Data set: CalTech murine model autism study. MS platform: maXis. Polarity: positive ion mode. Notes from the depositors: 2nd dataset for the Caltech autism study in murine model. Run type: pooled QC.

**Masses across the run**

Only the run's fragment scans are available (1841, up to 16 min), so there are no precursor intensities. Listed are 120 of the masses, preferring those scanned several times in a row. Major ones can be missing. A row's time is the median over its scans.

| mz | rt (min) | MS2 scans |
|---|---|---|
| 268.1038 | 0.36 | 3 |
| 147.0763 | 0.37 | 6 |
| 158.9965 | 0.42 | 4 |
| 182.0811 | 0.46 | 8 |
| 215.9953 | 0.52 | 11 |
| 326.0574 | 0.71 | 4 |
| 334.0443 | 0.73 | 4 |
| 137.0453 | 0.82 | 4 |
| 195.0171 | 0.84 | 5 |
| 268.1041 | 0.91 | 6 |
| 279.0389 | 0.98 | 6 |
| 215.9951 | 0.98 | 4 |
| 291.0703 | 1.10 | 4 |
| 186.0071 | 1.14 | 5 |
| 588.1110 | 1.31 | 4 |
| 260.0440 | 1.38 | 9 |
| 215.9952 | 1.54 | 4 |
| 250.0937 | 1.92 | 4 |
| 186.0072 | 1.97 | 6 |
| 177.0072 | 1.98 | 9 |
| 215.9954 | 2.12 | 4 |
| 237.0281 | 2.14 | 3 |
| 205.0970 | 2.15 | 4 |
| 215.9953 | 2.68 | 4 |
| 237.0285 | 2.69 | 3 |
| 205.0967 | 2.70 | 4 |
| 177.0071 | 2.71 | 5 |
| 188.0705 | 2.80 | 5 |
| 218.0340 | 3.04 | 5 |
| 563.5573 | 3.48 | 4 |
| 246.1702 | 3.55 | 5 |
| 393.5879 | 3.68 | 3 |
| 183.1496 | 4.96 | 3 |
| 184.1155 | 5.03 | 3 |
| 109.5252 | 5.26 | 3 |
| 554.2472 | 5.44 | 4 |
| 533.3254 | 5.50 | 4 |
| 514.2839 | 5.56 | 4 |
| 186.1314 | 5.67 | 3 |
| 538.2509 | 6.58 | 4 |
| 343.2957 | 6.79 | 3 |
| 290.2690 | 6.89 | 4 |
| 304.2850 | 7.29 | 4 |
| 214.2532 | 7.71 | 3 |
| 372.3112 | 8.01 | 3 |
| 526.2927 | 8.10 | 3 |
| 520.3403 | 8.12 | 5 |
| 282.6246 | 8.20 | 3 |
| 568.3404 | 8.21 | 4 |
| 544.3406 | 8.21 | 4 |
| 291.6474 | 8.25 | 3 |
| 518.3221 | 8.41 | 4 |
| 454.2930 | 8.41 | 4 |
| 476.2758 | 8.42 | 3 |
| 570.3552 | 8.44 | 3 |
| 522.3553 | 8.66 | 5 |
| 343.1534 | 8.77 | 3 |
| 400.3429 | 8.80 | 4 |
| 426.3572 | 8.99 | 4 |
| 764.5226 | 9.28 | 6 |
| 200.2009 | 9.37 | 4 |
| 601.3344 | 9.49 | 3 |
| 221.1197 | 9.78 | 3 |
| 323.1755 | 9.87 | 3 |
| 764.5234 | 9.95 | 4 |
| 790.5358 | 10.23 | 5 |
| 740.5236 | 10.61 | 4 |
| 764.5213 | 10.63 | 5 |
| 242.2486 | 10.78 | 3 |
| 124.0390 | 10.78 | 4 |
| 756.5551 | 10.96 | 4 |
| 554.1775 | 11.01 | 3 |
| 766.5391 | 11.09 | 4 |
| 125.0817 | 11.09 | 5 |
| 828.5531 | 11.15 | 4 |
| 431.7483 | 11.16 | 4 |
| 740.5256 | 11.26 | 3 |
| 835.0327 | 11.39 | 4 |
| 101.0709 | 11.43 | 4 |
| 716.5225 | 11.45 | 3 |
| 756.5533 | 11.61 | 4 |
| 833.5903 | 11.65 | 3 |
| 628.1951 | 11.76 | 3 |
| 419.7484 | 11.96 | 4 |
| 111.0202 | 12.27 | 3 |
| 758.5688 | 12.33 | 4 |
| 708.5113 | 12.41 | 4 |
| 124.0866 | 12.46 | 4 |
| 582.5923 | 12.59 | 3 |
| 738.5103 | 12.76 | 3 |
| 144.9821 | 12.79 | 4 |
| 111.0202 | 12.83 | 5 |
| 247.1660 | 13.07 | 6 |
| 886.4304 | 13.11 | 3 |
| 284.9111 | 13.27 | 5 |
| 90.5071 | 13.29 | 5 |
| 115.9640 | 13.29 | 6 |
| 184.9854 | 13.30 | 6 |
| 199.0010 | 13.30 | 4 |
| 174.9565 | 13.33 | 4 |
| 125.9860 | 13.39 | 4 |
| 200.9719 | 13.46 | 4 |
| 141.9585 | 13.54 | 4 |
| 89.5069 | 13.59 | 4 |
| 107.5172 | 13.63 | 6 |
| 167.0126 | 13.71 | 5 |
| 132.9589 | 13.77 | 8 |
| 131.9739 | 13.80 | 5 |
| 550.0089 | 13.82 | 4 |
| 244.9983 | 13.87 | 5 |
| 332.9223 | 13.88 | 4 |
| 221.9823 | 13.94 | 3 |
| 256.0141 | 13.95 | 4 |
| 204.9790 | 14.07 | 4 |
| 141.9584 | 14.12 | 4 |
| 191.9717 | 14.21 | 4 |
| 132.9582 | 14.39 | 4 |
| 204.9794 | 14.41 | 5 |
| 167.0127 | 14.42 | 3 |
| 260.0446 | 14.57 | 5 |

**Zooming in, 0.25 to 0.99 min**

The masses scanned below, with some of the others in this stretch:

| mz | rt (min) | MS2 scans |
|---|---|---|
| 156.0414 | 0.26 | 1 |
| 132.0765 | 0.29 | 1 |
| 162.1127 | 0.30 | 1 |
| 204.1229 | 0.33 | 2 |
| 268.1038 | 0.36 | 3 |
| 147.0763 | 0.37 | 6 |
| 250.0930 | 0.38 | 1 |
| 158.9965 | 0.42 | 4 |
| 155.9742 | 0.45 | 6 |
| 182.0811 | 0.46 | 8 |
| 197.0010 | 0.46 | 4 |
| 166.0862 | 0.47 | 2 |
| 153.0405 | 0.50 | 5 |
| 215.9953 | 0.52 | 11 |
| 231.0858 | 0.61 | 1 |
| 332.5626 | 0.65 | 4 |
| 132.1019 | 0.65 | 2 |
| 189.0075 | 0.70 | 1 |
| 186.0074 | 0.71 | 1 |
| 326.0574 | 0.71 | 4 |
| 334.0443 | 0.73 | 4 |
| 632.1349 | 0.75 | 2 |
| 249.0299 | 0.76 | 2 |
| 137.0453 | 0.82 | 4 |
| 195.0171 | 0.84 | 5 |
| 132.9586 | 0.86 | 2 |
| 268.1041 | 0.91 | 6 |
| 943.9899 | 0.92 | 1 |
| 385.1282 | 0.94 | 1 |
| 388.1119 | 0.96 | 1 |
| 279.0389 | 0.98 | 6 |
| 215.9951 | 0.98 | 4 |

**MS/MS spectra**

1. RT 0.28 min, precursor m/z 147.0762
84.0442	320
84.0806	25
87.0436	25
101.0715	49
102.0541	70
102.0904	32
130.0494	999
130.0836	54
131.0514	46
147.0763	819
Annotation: [M+H]+ of Glutamine (C5H10N2O3); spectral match. N=C(O)CCC(N)C(=O)O.
Annotated peaks:
  m/z 84.0442 C4H6NO+ loss of CH5NO2
  m/z 101.0715 C4H9N2O+ loss of CH2O2
  m/z 102.0541 C4H8NO2+ loss of CH3NO
  m/z 130.0494 C5H8NO3+ loss of NH3
  m/z 147.0763 C5H11N2O3+ (precursor)

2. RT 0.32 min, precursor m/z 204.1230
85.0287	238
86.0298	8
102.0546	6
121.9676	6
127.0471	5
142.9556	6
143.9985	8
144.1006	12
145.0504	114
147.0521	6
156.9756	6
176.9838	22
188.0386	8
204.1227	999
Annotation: The ion is C9H18NO4+. Estimated probability 1.00.
Annotated peaks:
  m/z 85.0287 C4H5O2+
  m/z 144.1006 C7H14NO2+ loss of C2H4O2
  m/z 145.0504 C6H9O4+ loss of C3H9N
  m/z 204.1227 C9H18NO4+ (precursor)

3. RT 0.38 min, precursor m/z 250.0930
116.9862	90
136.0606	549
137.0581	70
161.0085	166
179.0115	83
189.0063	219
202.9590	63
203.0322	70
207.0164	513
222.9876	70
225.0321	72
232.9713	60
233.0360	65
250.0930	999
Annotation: Tentative composition C10H12N5O3+. Another ion of the same compound would help confirm this.

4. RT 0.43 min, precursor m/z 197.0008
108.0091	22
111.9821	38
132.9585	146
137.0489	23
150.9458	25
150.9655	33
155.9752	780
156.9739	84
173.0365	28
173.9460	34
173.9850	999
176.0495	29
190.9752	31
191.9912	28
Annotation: Likely inorganic or metal-containing ion. Estimated probability 0.80.

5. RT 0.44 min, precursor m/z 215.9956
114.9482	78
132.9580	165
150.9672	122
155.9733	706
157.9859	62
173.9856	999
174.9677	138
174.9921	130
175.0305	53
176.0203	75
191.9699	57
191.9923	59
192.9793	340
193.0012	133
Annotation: Likely inorganic or metal-containing ion. Estimated probability 0.80.

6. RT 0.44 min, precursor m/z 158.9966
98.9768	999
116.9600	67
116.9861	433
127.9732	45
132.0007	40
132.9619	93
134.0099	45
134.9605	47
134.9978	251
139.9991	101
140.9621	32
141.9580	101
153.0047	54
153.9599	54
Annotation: Likely inorganic or metal-containing ion. Estimated probability 0.80.

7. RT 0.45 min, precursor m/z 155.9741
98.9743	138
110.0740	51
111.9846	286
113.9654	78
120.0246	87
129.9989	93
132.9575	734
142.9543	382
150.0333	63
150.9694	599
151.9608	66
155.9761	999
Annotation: Likely inorganic or metal-containing ion. Estimated probability 0.80.

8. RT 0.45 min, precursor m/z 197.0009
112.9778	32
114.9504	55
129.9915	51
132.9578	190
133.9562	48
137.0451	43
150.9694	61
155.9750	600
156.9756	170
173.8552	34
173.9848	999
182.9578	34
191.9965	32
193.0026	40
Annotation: Likely inorganic or metal-containing ion. Estimated probability 0.80.

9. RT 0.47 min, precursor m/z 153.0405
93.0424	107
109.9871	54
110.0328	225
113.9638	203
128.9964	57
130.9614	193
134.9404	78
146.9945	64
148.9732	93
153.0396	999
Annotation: Tentative composition C5H5N4O2+.

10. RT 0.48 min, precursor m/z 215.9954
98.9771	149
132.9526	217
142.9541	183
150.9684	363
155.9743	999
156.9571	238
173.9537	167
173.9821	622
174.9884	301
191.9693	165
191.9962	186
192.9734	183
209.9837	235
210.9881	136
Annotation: Tentative composition C7H6NO5S+. This scan alone may not settle the call. Much of the strong signal is not assigned to this ion.

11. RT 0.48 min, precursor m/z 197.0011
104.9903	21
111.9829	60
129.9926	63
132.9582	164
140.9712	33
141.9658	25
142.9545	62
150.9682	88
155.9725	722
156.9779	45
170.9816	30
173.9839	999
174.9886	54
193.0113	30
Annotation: Likely inorganic or metal-containing ion. Estimated probability 0.80.

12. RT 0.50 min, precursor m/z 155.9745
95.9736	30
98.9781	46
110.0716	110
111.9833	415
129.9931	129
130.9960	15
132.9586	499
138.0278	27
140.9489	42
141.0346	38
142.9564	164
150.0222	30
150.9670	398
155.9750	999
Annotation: Likely inorganic or metal-containing ion. Estimated probability 0.80.

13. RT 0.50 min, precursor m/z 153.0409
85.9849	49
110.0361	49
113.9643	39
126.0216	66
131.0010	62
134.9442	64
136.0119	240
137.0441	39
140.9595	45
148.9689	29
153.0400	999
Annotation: Tentative composition C5H5N4O2+.

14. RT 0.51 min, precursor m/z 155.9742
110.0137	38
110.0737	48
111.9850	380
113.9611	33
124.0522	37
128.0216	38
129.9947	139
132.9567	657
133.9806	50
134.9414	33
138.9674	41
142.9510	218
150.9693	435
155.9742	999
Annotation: Likely inorganic or metal-containing ion. Estimated probability 0.80.

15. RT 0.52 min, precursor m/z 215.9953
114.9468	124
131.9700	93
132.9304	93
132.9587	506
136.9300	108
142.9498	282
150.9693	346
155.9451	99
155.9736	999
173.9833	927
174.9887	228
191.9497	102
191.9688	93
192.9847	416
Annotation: Likely inorganic or metal-containing ion. Estimated probability 0.80.

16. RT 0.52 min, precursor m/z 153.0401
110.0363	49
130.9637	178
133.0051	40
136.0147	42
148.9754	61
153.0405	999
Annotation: Ion C5H5N4O2+, likely [M+H]+ of C5H4N4O2; structure open.

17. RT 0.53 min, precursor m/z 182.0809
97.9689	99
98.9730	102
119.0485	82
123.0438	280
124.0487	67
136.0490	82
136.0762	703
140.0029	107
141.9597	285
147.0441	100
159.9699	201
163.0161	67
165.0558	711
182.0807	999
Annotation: The ion is C9H12NO3+. This scan alone may not settle the call.

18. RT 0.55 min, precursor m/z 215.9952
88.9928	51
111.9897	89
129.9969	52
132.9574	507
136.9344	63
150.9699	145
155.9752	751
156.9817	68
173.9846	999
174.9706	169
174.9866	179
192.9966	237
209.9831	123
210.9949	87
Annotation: Likely inorganic or metal-containing ion. Estimated probability 0.80.

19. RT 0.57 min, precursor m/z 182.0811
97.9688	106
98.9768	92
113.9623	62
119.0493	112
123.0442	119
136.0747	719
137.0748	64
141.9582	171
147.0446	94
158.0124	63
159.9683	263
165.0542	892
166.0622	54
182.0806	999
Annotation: Best structure, with high confidence: Tyrosine, NC(Cc1ccc(O)cc1)C(=O)O (C9H11NO3, [M+H]+). This scan alone may not settle the call. Estimated probability 0.91.
Ranked candidates for C9H11NO3 [M+H]+:
  Tyrosine, NC(Cc1ccc(O)cc1)C(=O)O 0.91
  other 0.09
Annotated peaks:
  m/z 119.0493 C8H7O+ loss of CH5NO2
  m/z 123.0442 C7H7O2+ loss of C2H5NO
  m/z 136.0747 C8H10NO+ tyrosine immonium
  m/z 147.0446 C9H7O2+ loss of H2O + NH3
  m/z 165.0542 C9H9O3+ loss of NH3
  m/z 182.0806 C9H12NO3+ (precursor)

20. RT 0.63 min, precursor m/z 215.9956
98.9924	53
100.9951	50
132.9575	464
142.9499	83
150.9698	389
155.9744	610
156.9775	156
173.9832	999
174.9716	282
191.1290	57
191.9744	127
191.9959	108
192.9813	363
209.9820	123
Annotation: Likely inorganic or metal-containing ion. Estimated probability 0.80.

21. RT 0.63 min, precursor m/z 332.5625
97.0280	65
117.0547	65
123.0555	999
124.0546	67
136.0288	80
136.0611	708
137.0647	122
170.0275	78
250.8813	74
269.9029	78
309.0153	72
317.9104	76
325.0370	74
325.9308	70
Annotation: Not annotated.

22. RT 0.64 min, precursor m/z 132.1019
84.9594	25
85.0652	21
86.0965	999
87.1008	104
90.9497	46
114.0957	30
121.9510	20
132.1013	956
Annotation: Tentatively Leucine, CC(C)CC(N)C(=O)O or a related isomer (C6H13NO2, [M+H]+). This scan alone may not settle the call. Estimated probability 0.56.
Annotated peaks:
  m/z 86.0965 C5H12N+ loss of CH2O2
  m/z 132.1013 C6H14NO2+ (precursor)

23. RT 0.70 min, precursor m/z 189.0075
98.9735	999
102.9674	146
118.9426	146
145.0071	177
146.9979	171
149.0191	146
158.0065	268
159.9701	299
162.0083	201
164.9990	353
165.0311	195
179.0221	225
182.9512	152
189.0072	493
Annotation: Tentative composition C6H6ClN2O3+. This scan alone may not settle the call. Much of the strong signal is not assigned to this ion.

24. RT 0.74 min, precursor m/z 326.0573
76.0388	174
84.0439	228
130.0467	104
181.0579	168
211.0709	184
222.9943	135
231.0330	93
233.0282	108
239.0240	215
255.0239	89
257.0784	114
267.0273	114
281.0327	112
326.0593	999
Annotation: Unknown.

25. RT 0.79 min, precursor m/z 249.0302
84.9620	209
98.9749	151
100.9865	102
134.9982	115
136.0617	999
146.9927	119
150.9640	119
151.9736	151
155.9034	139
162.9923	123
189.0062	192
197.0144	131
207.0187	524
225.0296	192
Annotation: Losses from the precursor: C2H2O to 207.0187.

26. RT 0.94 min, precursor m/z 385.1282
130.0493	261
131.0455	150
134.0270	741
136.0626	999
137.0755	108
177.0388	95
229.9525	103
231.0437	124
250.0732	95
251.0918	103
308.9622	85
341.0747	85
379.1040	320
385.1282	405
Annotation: [M+H]+ of C14H20N6O5S, probably S-adenosylhomocysteine, Nc1ncnc2c1ncn2C1OC(CSCCC(N)C(=O)O)C(O)C1O. Estimated probability 0.78.
Ranked candidates:
  S-adenosylhomocysteine, Nc1ncnc2c1ncn2C1OC(CSCCC(N)C(=O)O)C(O)C1O as [M+H]+ 0.78
  C[S+](CCC(N)C(=O)O)C1OC(n2cnc3c(N)ncnc32)C(O)C1O as [M+H]+ 0.03
  other 0.19
Annotated peaks:
  m/z 130.0493 C5H8NO3+
  m/z 131.0455 C4H7N2O3+
  m/z 134.0270 C4H8NO2S+ (*SCCC(N)C(=O)O)
  m/z 231.0437 C8H11N2O4S+
  m/z 385.1282 C14H21N6O5S+ (precursor)

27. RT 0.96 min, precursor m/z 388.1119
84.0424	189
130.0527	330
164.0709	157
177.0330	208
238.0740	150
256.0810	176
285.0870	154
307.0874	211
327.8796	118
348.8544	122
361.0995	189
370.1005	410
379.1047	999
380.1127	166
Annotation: Losses from the precursor: H2O to 370.1005, HCN to 361.0995.

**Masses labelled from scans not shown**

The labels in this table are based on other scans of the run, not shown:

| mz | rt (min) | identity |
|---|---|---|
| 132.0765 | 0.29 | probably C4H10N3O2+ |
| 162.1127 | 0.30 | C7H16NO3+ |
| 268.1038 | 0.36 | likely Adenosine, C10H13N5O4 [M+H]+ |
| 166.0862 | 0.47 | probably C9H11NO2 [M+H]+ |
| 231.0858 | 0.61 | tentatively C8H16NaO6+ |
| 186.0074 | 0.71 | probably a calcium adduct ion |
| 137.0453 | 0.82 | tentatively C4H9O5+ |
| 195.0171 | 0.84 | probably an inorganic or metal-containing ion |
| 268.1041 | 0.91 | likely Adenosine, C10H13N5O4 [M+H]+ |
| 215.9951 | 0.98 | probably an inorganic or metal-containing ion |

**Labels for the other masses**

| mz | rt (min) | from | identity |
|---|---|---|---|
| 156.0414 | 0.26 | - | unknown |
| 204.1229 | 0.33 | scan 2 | C9H18NO4+ |
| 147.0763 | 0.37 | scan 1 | putatively Glutamine, C5H10N2O3 [M+H]+ |
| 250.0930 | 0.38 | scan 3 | tentatively C10H12N5O3+ |
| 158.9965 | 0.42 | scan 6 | probably an inorganic or metal-containing ion |
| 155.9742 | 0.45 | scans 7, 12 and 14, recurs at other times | probably an inorganic or metal-containing ion (perhaps background, or a peak's tail) |
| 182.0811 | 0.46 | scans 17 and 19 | likely Tyrosine, C9H11NO3 [M+H]+ |
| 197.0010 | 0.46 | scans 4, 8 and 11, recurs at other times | probably an inorganic or metal-containing ion (perhaps background, or a peak's tail) |
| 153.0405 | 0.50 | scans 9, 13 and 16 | probably C5H4N4O2 [M+H]+ |
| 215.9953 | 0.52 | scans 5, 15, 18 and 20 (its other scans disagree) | probably an inorganic or metal-containing ion |
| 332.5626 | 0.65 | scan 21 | unknown |
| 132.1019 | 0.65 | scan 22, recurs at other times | tentatively Leucine or an isomer, C6H13NO2 [M+H]+ (perhaps background, or a peak's tail) |
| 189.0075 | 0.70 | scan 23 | tentatively C6H6ClN2O3+ (the spectrum may be mixed) |
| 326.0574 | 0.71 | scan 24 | unknown |
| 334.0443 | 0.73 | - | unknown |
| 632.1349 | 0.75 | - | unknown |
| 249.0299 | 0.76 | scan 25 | unknown |
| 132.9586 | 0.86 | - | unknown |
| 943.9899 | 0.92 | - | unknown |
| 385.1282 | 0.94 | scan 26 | likely S-adenosylhomocysteine, C14H20N6O5S [M+H]+ |
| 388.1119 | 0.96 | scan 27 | unknown |
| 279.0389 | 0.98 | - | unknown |